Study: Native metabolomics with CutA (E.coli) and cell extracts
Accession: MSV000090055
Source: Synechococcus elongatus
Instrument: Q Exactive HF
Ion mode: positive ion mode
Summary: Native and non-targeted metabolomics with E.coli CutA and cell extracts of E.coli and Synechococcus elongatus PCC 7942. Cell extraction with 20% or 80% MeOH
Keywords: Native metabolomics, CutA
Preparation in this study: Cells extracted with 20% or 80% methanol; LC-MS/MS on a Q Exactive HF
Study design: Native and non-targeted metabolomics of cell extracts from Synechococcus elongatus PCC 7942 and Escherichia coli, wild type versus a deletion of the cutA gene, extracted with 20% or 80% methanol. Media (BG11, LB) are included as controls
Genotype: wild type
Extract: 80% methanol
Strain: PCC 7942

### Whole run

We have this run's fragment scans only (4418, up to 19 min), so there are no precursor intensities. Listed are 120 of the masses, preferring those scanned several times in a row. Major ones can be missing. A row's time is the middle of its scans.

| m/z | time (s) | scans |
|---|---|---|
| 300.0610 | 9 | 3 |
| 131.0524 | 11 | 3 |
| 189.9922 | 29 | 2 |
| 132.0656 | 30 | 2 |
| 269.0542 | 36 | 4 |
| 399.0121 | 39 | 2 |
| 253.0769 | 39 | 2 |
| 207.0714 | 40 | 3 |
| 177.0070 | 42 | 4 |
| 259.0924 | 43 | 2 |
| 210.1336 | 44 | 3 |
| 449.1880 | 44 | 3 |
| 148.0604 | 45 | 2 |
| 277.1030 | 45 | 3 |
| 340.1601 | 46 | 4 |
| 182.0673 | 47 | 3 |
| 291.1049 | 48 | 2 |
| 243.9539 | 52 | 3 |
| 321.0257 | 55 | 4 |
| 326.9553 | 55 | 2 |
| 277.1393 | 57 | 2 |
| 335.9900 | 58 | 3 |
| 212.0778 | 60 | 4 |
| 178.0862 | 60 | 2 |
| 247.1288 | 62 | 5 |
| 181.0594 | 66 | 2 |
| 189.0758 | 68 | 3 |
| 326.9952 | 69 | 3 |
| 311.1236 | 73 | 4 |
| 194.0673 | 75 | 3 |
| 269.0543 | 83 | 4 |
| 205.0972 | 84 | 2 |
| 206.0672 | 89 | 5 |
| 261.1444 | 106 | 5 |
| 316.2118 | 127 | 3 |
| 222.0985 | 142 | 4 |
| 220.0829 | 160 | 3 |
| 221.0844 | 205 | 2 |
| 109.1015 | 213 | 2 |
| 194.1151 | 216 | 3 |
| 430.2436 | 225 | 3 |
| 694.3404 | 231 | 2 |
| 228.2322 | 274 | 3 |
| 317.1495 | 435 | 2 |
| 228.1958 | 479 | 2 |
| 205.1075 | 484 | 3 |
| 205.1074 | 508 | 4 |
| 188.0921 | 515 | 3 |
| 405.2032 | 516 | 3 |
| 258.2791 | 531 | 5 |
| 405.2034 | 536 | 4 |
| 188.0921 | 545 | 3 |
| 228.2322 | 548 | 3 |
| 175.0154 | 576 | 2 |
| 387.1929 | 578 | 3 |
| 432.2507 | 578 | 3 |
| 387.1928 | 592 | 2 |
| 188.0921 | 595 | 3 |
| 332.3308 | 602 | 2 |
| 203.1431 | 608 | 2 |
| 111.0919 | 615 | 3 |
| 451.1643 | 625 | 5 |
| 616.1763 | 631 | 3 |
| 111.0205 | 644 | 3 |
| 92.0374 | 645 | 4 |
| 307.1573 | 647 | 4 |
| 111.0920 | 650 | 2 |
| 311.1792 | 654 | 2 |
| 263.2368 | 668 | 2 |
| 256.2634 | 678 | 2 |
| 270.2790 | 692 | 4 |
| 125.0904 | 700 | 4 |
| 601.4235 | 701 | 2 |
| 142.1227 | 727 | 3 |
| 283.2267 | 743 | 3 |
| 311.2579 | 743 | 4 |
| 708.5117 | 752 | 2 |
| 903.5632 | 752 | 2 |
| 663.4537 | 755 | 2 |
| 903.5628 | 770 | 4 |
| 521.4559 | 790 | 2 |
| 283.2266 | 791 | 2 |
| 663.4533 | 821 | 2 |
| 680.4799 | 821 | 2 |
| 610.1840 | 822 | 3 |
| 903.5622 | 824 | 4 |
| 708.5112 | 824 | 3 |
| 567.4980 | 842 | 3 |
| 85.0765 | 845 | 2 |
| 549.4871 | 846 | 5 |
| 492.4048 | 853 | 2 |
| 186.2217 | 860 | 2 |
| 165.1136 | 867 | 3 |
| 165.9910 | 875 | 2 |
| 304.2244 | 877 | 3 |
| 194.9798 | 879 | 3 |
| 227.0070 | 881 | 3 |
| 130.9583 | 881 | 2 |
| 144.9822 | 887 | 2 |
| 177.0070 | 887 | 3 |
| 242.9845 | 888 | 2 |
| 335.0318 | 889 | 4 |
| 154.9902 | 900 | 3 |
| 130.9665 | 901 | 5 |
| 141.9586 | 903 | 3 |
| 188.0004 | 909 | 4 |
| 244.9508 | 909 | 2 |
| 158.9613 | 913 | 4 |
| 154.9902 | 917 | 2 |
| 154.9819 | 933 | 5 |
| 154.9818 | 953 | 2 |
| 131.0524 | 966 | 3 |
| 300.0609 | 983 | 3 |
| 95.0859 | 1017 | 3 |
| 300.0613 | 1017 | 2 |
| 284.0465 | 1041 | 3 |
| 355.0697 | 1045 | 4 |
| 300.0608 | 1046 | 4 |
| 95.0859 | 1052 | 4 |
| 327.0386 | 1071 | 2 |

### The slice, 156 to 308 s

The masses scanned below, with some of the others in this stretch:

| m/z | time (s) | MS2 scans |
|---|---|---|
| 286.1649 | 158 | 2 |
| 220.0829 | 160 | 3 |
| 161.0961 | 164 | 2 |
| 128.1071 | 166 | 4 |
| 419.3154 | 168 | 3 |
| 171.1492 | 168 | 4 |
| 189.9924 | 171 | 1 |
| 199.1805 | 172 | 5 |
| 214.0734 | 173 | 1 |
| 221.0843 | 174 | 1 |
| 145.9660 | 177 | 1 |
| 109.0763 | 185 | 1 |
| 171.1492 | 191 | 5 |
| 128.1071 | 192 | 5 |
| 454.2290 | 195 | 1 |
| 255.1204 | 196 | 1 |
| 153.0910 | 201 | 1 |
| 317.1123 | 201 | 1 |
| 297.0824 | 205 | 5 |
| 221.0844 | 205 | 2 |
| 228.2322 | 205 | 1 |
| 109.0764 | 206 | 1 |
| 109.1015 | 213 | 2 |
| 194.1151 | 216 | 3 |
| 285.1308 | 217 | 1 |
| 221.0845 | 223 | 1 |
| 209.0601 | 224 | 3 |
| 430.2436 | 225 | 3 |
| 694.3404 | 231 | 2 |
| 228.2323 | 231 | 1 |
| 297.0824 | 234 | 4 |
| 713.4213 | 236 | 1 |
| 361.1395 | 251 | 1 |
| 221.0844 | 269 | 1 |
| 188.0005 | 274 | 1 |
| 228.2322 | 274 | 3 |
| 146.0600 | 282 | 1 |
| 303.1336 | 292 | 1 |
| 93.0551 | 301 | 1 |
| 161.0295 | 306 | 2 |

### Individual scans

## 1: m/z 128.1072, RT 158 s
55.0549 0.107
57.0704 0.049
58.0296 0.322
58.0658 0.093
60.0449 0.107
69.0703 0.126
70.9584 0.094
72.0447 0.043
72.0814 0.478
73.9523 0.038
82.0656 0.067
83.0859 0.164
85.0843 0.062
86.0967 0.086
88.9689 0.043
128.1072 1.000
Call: The ion is C7H14NO+.
Peaks:
55.0549 C4H7+
57.0704 C4H9+
58.0296 C2H4NO+
58.0658 C3H8N+
60.0449 C2H6NO+
69.0703 C5H9+
72.0447 C3H6NO+
72.0814 C4H10N+
82.0656 C5H8N+
83.0859 C6H11+
86.0967 C5H12N+
128.1072 C7H14NO+ (precursor)

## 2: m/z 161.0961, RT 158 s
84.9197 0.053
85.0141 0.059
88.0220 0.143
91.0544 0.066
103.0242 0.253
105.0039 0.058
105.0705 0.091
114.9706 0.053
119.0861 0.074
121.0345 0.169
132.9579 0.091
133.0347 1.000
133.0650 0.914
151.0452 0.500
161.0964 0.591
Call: The ion is C11H13O+.

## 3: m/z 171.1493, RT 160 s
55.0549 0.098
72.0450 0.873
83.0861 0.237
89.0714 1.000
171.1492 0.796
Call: C9H19N2O+; most likely C9H18N2O as [M+H]+. No structure assigned.
Candidates for C9H18N2O [M+H]+, with the chance of each:
0.28 3-Cyclohexyl-1,1-dimethylurea, CN(C)C(=O)NC1CCCCC1
0.72 other
Peaks:
55.0549 C4H7+
72.0450 C3H6NO+
83.0861 C6H11+
89.0714 C3H9N2O+
171.1492 C9H19N2O+ (precursor)

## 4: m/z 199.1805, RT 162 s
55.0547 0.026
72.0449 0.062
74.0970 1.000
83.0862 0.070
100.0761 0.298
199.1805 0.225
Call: C11H23N2O+; most likely C11H22N2O as [M+H]+. No structure assigned. Likely class: Organic carbonic acids and derivatives.
Candidates for C11H22N2O [M+H]+, with the chance of each:
0.20 3-cyclohexyl-1,1-diethylurea, CCN(CC)C(=O)NC1CCCCC1
0.80 other
Peaks:
72.0449 C3H6NO+
74.0970 C4H12N+
83.0862 C6H11+
100.0761 C5H10NO+
199.1805 C11H23N2O+ (precursor)

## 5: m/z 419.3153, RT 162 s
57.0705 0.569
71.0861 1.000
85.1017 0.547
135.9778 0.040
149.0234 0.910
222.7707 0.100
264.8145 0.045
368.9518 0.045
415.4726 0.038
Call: C26H43O4+ fits the precursor's mass; [M+H]+ of C26H42O4. Structure not assigned.
Peaks:
57.0705 C4H9+
71.0861 C5H11+
85.1017 C6H13+
149.0234 C8H5O3+

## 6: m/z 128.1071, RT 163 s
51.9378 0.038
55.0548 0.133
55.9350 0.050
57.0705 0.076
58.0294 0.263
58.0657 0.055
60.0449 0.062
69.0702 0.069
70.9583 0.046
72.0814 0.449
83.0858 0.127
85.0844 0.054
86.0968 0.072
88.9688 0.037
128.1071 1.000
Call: The ion is C7H14NO+.
Peaks:
55.0548 C4H7+
57.0705 C4H9+
58.0294 C2H4NO+
58.0657 C3H8N+
60.0449 C2H6NO+
69.0702 C5H9+
72.0814 C4H10N+
83.0858 C6H11+
86.0968 C5H12N+
128.1071 C7H14NO+ (precursor)

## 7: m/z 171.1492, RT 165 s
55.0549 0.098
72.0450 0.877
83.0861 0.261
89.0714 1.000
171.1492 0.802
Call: C9H19N2O+; most likely C9H18N2O as [M+H]+. No structure assigned.
Candidates for C9H18N2O [M+H]+, with the chance of each:
0.28 3-Cyclohexyl-1,1-dimethylurea, CN(C)C(=O)NC1CCCCC1
0.72 other
Peaks:
55.0549 C4H7+
72.0450 C3H6NO+
83.0861 C6H11+
89.0714 C3H9N2O+
171.1492 C9H19N2O+ (precursor)

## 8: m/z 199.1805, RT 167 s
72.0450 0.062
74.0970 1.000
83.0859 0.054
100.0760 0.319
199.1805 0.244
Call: C11H23N2O+; most likely C11H22N2O as [M+H]+. No structure assigned. Likely class: Organic carbonic acids and derivatives.
Candidates for C11H22N2O [M+H]+, with the chance of each:
0.20 3-cyclohexyl-1,1-diethylurea, CCN(CC)C(=O)NC1CCCCC1
0.80 other
Peaks:
72.0450 C3H6NO+
74.0970 C4H12N+
83.0859 C6H11+
100.0760 C5H10NO+
199.1805 C11H23N2O+ (precursor)

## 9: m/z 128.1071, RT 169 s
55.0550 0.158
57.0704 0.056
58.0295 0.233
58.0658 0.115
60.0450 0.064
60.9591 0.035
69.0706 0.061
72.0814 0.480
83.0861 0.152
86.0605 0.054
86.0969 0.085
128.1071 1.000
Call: The ion is C7H14NO+.
Peaks:
55.0550 C4H7+
57.0704 C4H9+
58.0295 C2H4NO+
58.0658 C3H8N+
60.0450 C2H6NO+
69.0706 C5H9+
72.0814 C4H10N+
83.0861 C6H11+
86.0605 C4H8NO+
86.0969 C5H12N+
128.1071 C7H14NO+ (precursor)

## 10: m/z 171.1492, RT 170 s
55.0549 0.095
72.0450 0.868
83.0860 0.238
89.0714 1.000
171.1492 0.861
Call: C9H19N2O+; most likely C9H18N2O as [M+H]+. No structure assigned.
Candidates for C9H18N2O [M+H]+, with the chance of each:
0.28 3-Cyclohexyl-1,1-dimethylurea, CN(C)C(=O)NC1CCCCC1
0.72 other
Peaks:
55.0549 C4H7+
72.0450 C3H6NO+
83.0860 C6H11+
89.0714 C3H9N2O+
171.1492 C9H19N2O+ (precursor)

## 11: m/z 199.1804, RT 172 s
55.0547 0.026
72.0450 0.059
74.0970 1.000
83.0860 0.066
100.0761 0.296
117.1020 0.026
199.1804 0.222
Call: C11H23N2O+; most likely C11H22N2O as [M+H]+. No structure assigned.
Candidates for C11H22N2O [M+H]+, with the chance of each:
0.20 3-cyclohexyl-1,1-diethylurea, CCN(CC)C(=O)NC1CCCCC1
0.80 other
Peaks:
72.0450 C3H6NO+
74.0970 C4H12N+
83.0860 C6H11+
100.0761 C5H10NO+
199.1804 C11H23N2O+ (precursor)

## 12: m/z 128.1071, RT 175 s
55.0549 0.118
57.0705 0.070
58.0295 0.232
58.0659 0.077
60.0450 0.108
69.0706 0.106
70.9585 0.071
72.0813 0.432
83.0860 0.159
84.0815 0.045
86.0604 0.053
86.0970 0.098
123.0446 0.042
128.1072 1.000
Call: The ion is C7H14NO+.
Peaks:
55.0549 C4H7+
57.0705 C4H9+
58.0295 C2H4NO+
58.0659 C3H8N+
60.0450 C2H6NO+
69.0706 C5H9+
72.0813 C4H10N+
83.0860 C6H11+
84.0815 C5H10N+
86.0604 C4H8NO+
86.0970 C5H12N+
128.1072 C7H14NO+ (precursor)

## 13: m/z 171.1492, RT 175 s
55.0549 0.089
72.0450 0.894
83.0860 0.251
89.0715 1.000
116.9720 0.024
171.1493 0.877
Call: C9H19N2O+; most likely C9H18N2O as [M+H]+. No structure assigned.
Candidates for C9H18N2O [M+H]+, with the chance of each:
0.28 3-Cyclohexyl-1,1-dimethylurea, CN(C)C(=O)NC1CCCCC1
0.72 other
Peaks:
55.0549 C4H7+
72.0450 C3H6NO+
83.0860 C6H11+
89.0715 C3H9N2O+
171.1493 C9H19N2O+ (precursor)

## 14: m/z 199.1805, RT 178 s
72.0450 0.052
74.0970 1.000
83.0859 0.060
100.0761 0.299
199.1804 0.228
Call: C11H23N2O+; most likely C11H22N2O as [M+H]+. No structure assigned.
Candidates for C11H22N2O [M+H]+, with the chance of each:
0.20 3-cyclohexyl-1,1-diethylurea, CCN(CC)C(=O)NC1CCCCC1
0.80 other
Peaks:
72.0450 C3H6NO+
74.0970 C4H12N+
83.0859 C6H11+
100.0761 C5H10NO+
199.1804 C11H23N2O+ (precursor)

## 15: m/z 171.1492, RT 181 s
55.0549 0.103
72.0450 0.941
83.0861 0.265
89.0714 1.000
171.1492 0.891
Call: C9H19N2O+; most likely C9H18N2O as [M+H]+. No structure assigned.
Candidates for C9H18N2O [M+H]+, with the chance of each:
0.28 3-Cyclohexyl-1,1-dimethylurea, CN(C)C(=O)NC1CCCCC1
0.72 other
Peaks:
55.0549 C4H7+
72.0450 C3H6NO+
83.0861 C6H11+
89.0714 C3H9N2O+
171.1492 C9H19N2O+ (precursor)

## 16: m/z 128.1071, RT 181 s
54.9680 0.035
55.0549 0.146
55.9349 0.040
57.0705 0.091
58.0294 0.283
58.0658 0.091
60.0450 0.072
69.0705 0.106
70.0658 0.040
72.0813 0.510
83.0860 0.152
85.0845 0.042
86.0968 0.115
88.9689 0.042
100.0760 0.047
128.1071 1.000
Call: The ion is C7H14NO+.
Peaks:
55.0549 C4H7+
57.0705 C4H9+
58.0294 C2H4NO+
58.0658 C3H8N+
60.0450 C2H6NO+
69.0705 C5H9+
70.0658 C4H8N+
72.0813 C4H10N+
83.0860 C6H11+
86.0968 C5H12N+
100.0760 C5H10NO+
128.1071 C7H14NO+ (precursor)

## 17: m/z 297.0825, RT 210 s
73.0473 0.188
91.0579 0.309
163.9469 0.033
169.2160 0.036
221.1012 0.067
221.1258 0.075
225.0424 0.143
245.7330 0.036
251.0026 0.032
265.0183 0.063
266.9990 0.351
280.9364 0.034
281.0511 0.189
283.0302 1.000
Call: Reads as iron adduct ion (FeC10H25O4S+).

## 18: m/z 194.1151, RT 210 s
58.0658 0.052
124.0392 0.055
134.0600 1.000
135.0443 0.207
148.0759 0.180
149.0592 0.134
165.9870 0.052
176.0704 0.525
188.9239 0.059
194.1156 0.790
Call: The ion is C9H17NNaO2+. This ion alone may not settle the call. Much of the strong signal is not assigned to this ion.

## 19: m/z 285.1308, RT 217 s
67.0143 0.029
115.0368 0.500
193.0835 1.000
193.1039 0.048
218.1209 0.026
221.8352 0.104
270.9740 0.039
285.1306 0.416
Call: Tentative composition C12H22NaO6+.
Peaks:
115.0368 C3H8NaO3+
193.0835 C9H14NaO3+
285.1306 C12H22NaO6+ (precursor)

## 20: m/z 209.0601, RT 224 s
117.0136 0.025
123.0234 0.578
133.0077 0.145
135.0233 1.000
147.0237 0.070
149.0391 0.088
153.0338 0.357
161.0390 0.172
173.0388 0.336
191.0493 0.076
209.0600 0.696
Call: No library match. Candidate ion formulas, none certain: C14H9O2+ 0.86. Precursor loses 2 H2O to 173.0388.

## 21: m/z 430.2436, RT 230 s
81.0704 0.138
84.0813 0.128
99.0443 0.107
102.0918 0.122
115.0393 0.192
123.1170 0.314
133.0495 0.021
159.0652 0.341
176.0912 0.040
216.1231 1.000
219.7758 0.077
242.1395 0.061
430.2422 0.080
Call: Tentatively COC(=O)CCC(=O)OCCN1C(C)(C)CC(OC(=O)CCC(=O)OC)CC1(C)C (C21H35NO8, [M+H]+). Likely class: Carboxylic acids and derivatives.
Candidates for C21H35NO8 [M+H]+, with the chance of each:
0.66 COC(=O)CCC(=O)OCCN1C(C)(C)CC(OC(=O)CCC(=O)OC)CC1(C)C
0.34 other
Peaks:
81.0704 C6H9+
84.0813 C5H10N+
99.0443 C5H7O2+
102.0918 C5H12NO+
115.0393 C5H7O3+
123.1170 C9H15+
159.0652 C7H11O4+
216.1231 C10H18NO4+
242.1395 C12H20NO4+
430.2422 C21H36NO8+ (precursor)

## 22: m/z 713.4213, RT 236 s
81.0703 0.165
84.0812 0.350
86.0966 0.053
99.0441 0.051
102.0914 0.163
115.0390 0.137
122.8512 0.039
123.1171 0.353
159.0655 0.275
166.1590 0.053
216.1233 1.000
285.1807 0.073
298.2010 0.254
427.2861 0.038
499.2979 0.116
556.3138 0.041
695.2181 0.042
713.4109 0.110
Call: Tentative composition C36H61N2O12+.
Peaks:
81.0703 C6H9+
84.0812 C5H10N+
86.0966 C5H12N+
99.0441 C5H7O2+
102.0914 C5H12NO+
115.0390 C5H7O3+
123.1171 C9H15+
159.0655 C7H11O4+
166.1590 C11H20N+
216.1233 C10H18NO4+
285.1807 C14H25N2O4+
298.2010 C16H28NO4+
556.3138 C28H46NO10+

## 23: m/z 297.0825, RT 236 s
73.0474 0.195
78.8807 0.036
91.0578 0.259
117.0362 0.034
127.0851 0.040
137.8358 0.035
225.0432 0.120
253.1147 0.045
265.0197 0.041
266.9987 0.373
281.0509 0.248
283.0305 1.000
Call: Reads as iron adduct ion (FeC10H25O4S+).

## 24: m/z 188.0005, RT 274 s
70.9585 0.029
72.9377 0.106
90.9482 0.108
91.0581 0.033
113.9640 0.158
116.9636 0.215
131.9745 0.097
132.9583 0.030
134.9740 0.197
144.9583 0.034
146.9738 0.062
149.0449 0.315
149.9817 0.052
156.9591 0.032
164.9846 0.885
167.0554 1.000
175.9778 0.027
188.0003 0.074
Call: Reads as inorganic or metal-containing ion.

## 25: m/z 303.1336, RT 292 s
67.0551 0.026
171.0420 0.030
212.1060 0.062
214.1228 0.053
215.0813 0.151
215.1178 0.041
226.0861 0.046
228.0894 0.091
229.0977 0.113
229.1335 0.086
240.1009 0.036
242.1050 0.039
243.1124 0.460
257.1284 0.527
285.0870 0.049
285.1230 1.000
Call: C16H19N2O4+; most likely C16H18N2O4 as [M+H]+. No structure assigned.
Candidates for C16H18N2O4 [M+H]+, with the chance of each:
0.22 C=CC1=C(C)C(=CC2=C(C)C(CCC(=O)O)C(=O)N2)NC1=O
0.22 C=CC1=C(C)C(=O)NC1=CC1=C(C)C(CCC(=O)O)C(=O)N1
0.56 other
Peaks:
214.1228 C14H16NO+
215.0813 C12H11N2O2+
215.1178 C13H15N2O+
226.0861 C14H12NO2+
229.0977 C13H13N2O2+
229.1335 C14H17N2O+
243.1124 C14H15N2O2+
257.1284 C15H17N2O2+

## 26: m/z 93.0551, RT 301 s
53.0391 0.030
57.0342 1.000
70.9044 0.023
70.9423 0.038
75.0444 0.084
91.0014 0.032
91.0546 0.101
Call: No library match. No formula scored well. Precursor loses 2 H2O to 57.0342. Small ions: 75.0444 C3H7O2+.

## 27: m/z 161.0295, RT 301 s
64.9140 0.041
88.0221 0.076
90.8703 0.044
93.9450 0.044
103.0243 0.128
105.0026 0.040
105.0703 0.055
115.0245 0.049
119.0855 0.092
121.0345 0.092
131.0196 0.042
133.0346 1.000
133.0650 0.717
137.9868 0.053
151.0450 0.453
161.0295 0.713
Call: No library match. No formula scored well. Precursor loses CO to 133.0346.

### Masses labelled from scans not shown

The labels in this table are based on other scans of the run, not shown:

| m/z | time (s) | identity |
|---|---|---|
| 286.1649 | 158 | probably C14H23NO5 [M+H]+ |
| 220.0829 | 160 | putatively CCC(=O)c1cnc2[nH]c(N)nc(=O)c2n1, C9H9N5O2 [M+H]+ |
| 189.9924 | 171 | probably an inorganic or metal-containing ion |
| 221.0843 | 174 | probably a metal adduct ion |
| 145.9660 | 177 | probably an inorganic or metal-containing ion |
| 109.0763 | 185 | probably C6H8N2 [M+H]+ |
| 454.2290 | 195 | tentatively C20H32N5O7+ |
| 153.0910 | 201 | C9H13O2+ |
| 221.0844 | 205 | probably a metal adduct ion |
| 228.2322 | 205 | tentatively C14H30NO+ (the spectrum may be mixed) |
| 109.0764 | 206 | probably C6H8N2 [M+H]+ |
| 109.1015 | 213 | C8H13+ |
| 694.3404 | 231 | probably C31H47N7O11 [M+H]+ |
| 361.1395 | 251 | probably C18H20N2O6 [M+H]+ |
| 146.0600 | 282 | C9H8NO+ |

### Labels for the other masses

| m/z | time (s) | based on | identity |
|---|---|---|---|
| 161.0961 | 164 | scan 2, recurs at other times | probably C11H13O+ (perhaps background, or a peak's tail) |
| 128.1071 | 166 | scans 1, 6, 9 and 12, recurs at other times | C7H14NO+ (perhaps background, or a peak's tail) |
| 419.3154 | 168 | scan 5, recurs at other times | probably C26H42O4 [M+H]+ (perhaps background, or a peak's tail) |
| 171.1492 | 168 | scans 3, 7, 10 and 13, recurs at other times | probably C9H18N2O [M+H]+ (perhaps background, or a peak's tail) |
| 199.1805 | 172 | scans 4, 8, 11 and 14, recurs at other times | probably C11H22N2O [M+H]+ (perhaps background, or a peak's tail) |
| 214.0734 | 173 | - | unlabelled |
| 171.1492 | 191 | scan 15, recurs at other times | probably C9H18N2O [M+H]+ (perhaps background, or a peak's tail) |
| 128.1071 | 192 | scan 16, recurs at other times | C7H14NO+ (perhaps background, or a peak's tail) |
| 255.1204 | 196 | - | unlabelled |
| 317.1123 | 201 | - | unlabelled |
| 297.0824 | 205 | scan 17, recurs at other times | probably an iron adduct ion (perhaps background, or a peak's tail) |
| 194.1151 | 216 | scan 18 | probably C9H17NNaO2+ (the spectrum may be mixed) |
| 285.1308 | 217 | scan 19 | tentatively C12H22NaO6+ |
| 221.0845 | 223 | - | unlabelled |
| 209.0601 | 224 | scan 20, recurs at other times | unlabelled (perhaps background, or a peak's tail) |
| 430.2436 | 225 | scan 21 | tentatively COC(=O)CCC(=O)OCCN1C(C)(C)CC(OC(=O)CCC(=O)OC)CC1(C)C, C21H35NO8 [M+H]+, usually a lab contaminant |
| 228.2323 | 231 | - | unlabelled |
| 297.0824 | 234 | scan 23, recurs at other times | probably an iron adduct ion (perhaps background, or a peak's tail) |
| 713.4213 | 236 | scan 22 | tentatively C36H61N2O12+ |
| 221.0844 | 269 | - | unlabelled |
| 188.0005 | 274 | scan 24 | probably an inorganic or metal-containing ion |
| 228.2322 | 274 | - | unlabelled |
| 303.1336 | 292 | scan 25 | probably C16H18N2O4 [M+H]+ |
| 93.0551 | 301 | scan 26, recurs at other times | unlabelled (perhaps background, or a peak's tail) |
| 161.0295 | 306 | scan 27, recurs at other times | unlabelled (perhaps background, or a peak's tail) |